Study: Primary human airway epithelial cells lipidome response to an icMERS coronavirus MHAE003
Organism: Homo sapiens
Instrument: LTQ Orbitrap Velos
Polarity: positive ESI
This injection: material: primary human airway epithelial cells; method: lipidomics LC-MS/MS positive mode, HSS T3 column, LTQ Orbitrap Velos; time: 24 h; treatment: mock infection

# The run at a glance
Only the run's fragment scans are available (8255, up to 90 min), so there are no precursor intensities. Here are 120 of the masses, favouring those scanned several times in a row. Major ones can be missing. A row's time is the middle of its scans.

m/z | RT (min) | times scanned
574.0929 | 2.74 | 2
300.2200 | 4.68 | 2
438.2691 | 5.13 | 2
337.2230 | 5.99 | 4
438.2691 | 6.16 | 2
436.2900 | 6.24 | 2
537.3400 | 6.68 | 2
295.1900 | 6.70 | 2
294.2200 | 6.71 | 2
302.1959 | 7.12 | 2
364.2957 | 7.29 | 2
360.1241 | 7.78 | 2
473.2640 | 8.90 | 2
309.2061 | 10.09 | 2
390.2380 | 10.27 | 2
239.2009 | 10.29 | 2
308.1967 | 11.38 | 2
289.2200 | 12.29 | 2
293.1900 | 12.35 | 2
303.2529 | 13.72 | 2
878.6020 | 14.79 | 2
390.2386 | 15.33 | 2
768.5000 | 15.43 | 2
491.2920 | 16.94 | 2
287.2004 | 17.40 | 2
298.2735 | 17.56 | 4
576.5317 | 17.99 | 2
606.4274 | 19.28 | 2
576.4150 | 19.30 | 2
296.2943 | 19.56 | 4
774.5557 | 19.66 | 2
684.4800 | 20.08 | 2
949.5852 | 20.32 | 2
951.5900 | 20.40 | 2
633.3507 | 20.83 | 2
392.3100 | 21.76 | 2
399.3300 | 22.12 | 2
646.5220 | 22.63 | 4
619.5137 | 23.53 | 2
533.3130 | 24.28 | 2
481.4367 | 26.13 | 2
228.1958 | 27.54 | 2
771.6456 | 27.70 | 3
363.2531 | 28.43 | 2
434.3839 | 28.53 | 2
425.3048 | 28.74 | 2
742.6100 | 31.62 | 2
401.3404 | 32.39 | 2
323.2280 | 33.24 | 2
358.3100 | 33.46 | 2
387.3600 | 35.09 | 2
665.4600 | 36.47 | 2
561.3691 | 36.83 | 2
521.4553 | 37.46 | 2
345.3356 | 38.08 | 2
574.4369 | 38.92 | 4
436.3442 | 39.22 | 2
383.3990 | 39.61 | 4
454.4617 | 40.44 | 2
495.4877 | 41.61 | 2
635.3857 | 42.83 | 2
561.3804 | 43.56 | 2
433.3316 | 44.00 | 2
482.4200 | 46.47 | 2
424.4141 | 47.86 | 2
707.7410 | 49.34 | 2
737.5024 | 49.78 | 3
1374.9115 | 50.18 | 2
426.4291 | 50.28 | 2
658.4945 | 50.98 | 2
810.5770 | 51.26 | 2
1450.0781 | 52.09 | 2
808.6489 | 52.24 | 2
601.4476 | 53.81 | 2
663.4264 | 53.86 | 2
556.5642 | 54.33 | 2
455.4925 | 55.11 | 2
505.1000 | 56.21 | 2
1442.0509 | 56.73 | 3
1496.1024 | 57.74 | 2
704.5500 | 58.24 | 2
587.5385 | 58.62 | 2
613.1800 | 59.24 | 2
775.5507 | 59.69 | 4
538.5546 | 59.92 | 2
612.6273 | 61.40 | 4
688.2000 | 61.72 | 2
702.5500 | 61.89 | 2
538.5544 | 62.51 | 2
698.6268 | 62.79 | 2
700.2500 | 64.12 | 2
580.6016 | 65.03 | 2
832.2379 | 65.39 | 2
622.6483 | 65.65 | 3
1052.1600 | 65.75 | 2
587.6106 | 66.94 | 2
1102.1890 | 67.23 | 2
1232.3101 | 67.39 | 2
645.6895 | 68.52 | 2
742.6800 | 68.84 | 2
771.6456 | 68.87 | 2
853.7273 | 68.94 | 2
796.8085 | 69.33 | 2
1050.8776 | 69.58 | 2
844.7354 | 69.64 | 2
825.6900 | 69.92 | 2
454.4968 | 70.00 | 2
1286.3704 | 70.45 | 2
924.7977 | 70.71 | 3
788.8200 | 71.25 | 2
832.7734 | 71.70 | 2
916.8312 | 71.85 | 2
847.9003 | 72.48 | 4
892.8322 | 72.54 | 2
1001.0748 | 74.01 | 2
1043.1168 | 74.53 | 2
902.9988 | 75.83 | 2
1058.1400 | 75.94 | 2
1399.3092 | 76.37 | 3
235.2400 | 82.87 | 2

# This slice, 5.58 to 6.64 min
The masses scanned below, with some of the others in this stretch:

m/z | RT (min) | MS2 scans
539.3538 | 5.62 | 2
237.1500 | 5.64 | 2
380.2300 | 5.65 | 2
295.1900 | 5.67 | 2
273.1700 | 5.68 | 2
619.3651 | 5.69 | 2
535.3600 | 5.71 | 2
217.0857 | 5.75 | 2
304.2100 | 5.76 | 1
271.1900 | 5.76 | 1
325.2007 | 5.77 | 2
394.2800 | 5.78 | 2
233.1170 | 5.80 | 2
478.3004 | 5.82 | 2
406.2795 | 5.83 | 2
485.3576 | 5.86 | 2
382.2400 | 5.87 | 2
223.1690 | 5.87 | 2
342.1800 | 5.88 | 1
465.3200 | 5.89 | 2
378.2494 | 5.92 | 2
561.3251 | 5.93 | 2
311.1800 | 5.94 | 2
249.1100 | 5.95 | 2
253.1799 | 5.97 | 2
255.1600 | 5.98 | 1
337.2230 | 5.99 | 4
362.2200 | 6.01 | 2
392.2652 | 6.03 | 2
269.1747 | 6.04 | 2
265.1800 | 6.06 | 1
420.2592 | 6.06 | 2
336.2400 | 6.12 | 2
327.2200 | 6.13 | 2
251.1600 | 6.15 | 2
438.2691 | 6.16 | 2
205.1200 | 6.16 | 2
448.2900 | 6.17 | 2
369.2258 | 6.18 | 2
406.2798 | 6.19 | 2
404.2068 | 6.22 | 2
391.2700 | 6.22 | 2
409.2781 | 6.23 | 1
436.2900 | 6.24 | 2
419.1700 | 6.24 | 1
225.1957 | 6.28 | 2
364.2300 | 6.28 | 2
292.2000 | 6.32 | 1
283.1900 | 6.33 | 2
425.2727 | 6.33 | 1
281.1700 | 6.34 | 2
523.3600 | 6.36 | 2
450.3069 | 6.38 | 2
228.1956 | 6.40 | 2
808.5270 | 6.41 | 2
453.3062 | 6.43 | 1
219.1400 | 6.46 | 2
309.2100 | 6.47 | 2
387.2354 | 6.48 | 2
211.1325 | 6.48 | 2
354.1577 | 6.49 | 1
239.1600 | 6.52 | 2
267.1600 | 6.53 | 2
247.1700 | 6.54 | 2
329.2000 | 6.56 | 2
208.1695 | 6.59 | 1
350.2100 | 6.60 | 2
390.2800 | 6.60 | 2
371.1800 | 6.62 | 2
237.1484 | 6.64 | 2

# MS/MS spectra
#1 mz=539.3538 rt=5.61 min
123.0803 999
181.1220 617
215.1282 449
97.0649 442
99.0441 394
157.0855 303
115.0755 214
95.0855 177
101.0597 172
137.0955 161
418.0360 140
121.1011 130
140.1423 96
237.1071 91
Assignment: Ion formula probably C28H52NaO8+. This scan alone may not settle the call.
Fragment ions:
- 215.1282 C11H19O4+
- 181.1220 C11H17O2+
- 157.0855 C8H13O3+
- 137.0955 C9H13O+
- 123.0803 C8H11O+
- 121.1011 C9H13+
- 115.0755 C6H11O2+
- 101.0597 C5H9O2+
- 99.0441 C5H7O2+
- 97.0649 C6H9O+
- 95.0855 C7H11+

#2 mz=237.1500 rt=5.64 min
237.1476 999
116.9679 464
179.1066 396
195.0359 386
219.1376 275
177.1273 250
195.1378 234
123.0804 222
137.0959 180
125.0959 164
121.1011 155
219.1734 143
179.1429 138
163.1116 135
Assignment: Ion formula probably C14H21O3+.
Fragment ions:
- 237.1476 precursor
- 219.1376 C14H19O2+
- 195.1378 C12H19O2+
- 179.1429 C12H19O+
- 179.1066 C11H15O2+
- 177.1273 C12H17O+
- 163.1116 C11H15O+
- 137.0959 C9H13O+
- 125.0959 C8H13O+
- 123.0804 C8H11O+
- 121.1011 C9H13+

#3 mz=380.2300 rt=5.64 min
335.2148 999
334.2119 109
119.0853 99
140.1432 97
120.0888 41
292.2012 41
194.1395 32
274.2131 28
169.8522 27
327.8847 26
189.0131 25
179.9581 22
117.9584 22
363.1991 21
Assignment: Fragments with one fitting formula: 140.1432 C9H18N+, 119.0853 C9H11+. No formula scored well. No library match.

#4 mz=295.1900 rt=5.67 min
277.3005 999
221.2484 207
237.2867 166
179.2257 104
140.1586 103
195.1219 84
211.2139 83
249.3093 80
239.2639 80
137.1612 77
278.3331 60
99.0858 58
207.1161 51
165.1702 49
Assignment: The ion is C17H27O4+. This scan alone may not settle the call. Much of the strong signal is not assigned to this ion.

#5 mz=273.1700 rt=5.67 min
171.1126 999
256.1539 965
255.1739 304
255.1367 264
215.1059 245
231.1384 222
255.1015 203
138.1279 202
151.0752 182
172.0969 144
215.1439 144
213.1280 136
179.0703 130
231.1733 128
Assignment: Fragments with one fitting formula: 138.1279 C9H16N+. No formula scored well. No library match.

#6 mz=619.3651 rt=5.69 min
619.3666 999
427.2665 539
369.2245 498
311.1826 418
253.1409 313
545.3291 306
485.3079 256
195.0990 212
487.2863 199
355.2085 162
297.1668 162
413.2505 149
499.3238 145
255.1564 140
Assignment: No formula scored well. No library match.

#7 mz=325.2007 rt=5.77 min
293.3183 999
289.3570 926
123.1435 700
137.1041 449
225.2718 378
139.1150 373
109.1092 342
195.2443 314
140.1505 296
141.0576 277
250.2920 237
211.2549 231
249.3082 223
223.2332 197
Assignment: The ion is C18H29O5+. This scan alone may not settle the call. Much of the strong signal is not assigned to this ion.

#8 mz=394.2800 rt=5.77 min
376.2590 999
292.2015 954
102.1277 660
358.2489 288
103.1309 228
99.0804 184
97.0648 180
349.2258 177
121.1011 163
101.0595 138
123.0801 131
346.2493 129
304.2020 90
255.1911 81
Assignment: Fragments with one fitting formula: 121.1011 C9H13+, 102.1277 C6H16N+. No formula scored well. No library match.

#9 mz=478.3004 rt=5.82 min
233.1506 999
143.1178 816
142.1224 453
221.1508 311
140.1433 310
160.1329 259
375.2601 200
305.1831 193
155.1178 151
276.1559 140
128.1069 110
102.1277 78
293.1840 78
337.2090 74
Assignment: Ion formula probably C23H44NO9+. The call may need more than this one scan. Much of the strong signal is not assigned to this ion.

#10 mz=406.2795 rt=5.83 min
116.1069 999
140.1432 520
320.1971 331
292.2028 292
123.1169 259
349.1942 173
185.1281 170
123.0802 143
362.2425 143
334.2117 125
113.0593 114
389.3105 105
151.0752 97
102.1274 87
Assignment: Fragments with one fitting formula: 140.1432 C9H18N+, 123.1169 C9H15+, 102.1274 C6H16N+. Formula candidates: C20H40NO7+ 0.46. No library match.

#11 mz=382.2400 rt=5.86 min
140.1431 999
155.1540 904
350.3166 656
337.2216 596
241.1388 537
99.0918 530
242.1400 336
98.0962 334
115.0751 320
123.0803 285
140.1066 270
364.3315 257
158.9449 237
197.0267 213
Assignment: Fragments with one fitting formula: 155.1540 C9H19N2+, 140.1431 C9H18N+, 99.0918 C5H11N2+, 98.0962 C6H12N+. No formula scored well. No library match.

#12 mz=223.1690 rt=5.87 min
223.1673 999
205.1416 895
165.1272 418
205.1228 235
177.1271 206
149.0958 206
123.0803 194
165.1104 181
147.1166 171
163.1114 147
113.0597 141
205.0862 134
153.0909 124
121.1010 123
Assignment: Losses from the precursor: C2H6O to 177.1271. Fragments with one fitting formula: 147.1166 C11H15+, 121.1010 C9H13+. No formula scored well. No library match.

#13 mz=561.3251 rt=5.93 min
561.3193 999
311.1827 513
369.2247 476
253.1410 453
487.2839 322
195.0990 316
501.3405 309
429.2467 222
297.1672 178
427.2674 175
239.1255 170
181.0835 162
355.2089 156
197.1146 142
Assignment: No formula scored well. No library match.

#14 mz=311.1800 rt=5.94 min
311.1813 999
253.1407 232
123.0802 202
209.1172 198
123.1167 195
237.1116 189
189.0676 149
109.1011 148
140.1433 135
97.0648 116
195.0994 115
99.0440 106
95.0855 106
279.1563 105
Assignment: Fragments with one fitting formula: 140.1433 C9H18N+, 123.1167 C9H15+, 109.1011 C8H13+, 95.0855 C7H11+. Formula candidates: C12H27N2O7+ 0.15. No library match.

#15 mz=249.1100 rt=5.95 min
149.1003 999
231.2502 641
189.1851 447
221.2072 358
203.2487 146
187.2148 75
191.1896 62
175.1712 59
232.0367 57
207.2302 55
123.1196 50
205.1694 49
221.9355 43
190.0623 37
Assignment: The ion is C14H17O4+. This scan alone may not settle the call. Much of the strong signal is not assigned to this ion.

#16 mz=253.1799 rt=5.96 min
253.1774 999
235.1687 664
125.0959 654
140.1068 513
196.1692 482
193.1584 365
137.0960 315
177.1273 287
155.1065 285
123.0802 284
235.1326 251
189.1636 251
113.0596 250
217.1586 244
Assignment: Losses from the precursor: H2O to 235.1687, 2 H2O to 217.1586, C2H4O2 to 193.1584, CH2O2 + H2O to 189.1636. No formula scored well. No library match.

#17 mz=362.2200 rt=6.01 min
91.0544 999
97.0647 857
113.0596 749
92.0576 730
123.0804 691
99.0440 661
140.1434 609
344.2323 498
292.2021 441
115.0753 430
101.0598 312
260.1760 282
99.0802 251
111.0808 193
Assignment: Fragments with one fitting formula: 140.1434 C9H18N+, 111.0808 C7H11O+, 91.0544 C7H7+. Often a marker: 91.0544 (benzyl or tropylium); isomers are possible. No formula scored well. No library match.

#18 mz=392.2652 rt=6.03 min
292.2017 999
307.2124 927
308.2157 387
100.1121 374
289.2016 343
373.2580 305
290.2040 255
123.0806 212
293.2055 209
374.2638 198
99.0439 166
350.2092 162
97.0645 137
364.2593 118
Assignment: Fragments with one fitting formula: 100.1121 C6H14N+. No formula scored well. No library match.

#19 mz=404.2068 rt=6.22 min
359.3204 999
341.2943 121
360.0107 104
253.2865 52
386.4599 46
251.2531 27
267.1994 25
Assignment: The ion is C22H30NO6+. This scan alone may not settle the call. Much of the strong signal is not assigned to this ion.

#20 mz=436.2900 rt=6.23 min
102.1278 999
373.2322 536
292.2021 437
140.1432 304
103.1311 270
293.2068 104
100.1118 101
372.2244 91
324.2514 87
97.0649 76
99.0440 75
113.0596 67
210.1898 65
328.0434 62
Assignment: Fragments with one fitting formula: 140.1432 C9H18N+, 102.1278 C6H16N+, 100.1118 C6H14N+. No formula scored well. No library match.

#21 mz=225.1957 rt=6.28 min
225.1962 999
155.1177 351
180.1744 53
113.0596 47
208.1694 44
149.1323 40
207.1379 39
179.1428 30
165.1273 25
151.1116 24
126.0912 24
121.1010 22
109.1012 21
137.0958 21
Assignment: C13H25N2O+; most likely C13H24N2O as [M+H]+. No structure assigned.
Fragment ions:
- 225.1962 precursor
- 208.1694 C13H22NO+
- 180.1744 C12H22N+
- 179.1428 C12H19O+
- 165.1273 C11H17O+
- 155.1177 C8H15N2O+
- 151.1116 C10H15O+
- 149.1323 C11H17+
- 137.0958 C9H13O+
- 126.0912 C7H12NO+
- 121.1010 C9H13+
- 109.1012 C8H13+

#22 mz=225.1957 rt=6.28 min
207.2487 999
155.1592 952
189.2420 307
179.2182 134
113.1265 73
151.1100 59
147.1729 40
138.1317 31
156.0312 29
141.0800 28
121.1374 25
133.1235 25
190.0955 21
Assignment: The ion is C13H25N2O+. This scan alone may not settle the call. Much of the strong signal is not assigned to this ion.

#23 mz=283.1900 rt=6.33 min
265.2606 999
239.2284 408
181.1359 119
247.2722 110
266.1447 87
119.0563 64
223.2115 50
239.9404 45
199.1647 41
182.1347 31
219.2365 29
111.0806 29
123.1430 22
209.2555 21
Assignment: Ion formula probably C16H27O4+. This scan alone may not settle the call. Much of the strong signal is not assigned to this ion.

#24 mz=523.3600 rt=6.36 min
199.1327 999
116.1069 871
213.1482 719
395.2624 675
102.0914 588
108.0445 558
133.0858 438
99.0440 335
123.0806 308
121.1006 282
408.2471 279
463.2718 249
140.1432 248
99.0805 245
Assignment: Fragments with one fitting formula: 140.1432 C9H18N+, 121.1006 C9H13+. No formula scored well. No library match.

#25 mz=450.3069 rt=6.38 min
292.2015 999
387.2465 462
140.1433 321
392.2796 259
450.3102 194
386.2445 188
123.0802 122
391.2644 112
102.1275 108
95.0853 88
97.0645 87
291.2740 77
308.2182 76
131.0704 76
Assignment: Fragments with one fitting formula: 140.1433 C9H18N+, 102.1275 C6H16N+, 95.0853 C7H11+. No formula scored well. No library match.

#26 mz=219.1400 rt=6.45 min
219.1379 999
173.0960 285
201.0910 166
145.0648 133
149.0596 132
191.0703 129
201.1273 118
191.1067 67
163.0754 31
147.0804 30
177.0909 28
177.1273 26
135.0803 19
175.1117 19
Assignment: C14H19O2+; most likely C14H18O2 as [M+H]+. No structure assigned.
Fragment ions:
- 219.1379 precursor
- 201.1273 C14H17O+
- 191.1067 C12H15O2+
- 177.1273 C12H17O+
- 177.0909 C11H13O2+
- 175.1117 C12H15O+
- 173.0960 C12H13O+
- 163.0754 C10H11O2+
- 149.0596 C9H9O2+
- 147.0804 C10H11O+
- 145.0648 C10H9O+
- 135.0803 C9H11O+

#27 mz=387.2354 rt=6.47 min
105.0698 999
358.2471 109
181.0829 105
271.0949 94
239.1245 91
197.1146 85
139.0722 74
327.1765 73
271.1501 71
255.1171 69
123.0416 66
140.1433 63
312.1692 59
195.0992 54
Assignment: Fragments with one fitting formula: 140.1433 C9H18N+, 105.0698 C8H9+. No formula scored well. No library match.

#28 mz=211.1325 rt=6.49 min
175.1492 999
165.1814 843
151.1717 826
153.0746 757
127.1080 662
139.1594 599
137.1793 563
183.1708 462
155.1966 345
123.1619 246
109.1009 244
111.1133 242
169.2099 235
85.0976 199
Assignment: The ion is C12H19O3+. This scan alone may not settle the call. Much of the strong signal is not assigned to this ion.

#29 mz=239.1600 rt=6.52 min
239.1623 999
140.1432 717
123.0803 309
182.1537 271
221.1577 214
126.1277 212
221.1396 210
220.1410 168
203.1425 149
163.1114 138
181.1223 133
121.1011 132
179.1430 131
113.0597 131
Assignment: No formula scored well. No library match.

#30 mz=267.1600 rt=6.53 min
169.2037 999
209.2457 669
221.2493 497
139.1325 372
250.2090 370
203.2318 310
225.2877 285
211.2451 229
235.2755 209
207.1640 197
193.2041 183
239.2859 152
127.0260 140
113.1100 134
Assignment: The ion is C15H23O4+. This scan alone may not settle the call. Much of the strong signal is not assigned to this ion.

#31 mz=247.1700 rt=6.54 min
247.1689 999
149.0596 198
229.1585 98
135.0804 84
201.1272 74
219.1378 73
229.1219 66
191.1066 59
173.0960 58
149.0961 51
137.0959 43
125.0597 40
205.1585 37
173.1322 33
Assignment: C16H23O2+; most likely C16H22O2 as [M+H]+. No structure assigned.
Fragment ions:
- 247.1689 precursor
- 229.1585 C16H21O+
- 219.1378 C14H19O2+
- 205.1585 C14H21O+
- 201.1272 C14H17O+
- 191.1066 C12H15O2+
- 173.1322 C13H17+
- 173.0960 C12H13O+
- 149.0961 C10H13O+
- 149.0596 C9H9O2+
- 137.0959 C9H13O+
- 135.0804 C9H11O+
- 125.0597 C7H9O2+

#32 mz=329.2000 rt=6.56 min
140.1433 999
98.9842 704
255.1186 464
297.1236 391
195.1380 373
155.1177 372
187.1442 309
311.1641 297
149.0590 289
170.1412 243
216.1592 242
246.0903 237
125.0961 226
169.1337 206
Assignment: Fragments with one fitting formula: 140.1433 C9H18N+. No formula scored well. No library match.

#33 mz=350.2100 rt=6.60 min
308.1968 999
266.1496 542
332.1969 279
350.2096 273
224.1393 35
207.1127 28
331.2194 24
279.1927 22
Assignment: C18H28N3O4+; most likely C18H27N3O4 as [M+H]+. No structure assigned.
Fragment ions:
- 350.2096 precursor
- 332.1969 C18H26N3O3+
- 308.1968 C16H26N3O3+
- 266.1496 C13H20N3O3+

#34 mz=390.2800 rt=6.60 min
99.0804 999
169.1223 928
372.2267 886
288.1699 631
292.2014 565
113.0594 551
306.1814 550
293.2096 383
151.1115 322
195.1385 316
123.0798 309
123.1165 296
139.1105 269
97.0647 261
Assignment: Fragments with one fitting formula: 123.1165 C9H15+. No formula scored well. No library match.

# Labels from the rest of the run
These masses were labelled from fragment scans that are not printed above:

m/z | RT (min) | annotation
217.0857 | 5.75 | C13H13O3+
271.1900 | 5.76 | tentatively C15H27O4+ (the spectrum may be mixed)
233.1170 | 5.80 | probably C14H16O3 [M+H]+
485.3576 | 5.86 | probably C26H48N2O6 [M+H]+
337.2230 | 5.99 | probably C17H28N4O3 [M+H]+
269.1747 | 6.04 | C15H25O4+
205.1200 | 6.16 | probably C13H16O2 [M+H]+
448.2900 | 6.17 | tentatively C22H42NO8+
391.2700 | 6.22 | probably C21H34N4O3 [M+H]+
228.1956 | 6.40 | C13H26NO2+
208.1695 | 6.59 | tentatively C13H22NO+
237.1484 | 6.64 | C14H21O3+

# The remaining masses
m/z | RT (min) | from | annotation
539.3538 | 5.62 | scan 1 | tentatively C28H52NaO8+
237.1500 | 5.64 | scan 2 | tentatively C14H21O3+
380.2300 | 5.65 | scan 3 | not assigned
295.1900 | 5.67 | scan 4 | probably C17H27O4+ (the spectrum may be mixed)
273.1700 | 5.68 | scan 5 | not assigned
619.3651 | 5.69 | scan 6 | not assigned
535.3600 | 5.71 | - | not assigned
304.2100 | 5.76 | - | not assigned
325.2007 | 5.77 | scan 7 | probably C18H29O5+ (the spectrum may be mixed)
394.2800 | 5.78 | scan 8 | not assigned
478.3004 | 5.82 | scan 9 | tentatively C23H44NO9+ (the spectrum may be mixed)
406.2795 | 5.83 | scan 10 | not assigned
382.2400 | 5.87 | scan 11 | not assigned
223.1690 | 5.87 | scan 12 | not assigned
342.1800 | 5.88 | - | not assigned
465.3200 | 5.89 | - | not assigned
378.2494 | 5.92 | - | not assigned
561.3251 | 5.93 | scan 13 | not assigned
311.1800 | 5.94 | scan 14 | not assigned
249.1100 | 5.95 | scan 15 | probably C14H17O4+ (the spectrum may be mixed)
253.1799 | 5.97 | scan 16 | not assigned
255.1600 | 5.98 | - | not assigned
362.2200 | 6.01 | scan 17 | not assigned
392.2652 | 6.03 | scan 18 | not assigned
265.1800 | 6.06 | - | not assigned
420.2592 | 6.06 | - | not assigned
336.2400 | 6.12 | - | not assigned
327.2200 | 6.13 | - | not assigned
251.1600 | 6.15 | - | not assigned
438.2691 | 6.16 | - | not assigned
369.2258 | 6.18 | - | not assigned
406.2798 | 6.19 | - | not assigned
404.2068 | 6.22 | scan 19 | probably C22H30NO6+ (the spectrum may be mixed)
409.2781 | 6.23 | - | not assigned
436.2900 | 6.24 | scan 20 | not assigned
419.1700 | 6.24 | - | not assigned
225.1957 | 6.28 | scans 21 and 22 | probably C13H24N2O [M+H]+
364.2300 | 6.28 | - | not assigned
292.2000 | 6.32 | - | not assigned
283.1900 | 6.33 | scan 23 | tentatively C16H27O4+ (the spectrum may be mixed)
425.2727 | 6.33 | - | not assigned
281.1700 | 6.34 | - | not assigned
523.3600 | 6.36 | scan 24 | not assigned
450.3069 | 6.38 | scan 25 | not assigned
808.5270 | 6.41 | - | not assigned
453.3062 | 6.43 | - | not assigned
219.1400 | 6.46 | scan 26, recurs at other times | probably C14H18O2 [M+H]+ (perhaps background, or a peak's tail)
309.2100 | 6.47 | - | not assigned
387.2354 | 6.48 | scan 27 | not assigned
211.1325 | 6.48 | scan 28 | probably C12H19O3+ (the spectrum may be mixed)
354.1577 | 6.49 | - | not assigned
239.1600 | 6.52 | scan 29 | not assigned
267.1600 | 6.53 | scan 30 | probably C15H23O4+ (the spectrum may be mixed)
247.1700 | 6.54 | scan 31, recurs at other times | probably C16H22O2 [M+H]+ (perhaps background, or a peak's tail)
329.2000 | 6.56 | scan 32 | not assigned
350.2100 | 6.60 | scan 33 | probably C18H27N3O4 [M+H]+
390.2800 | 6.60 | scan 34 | not assigned
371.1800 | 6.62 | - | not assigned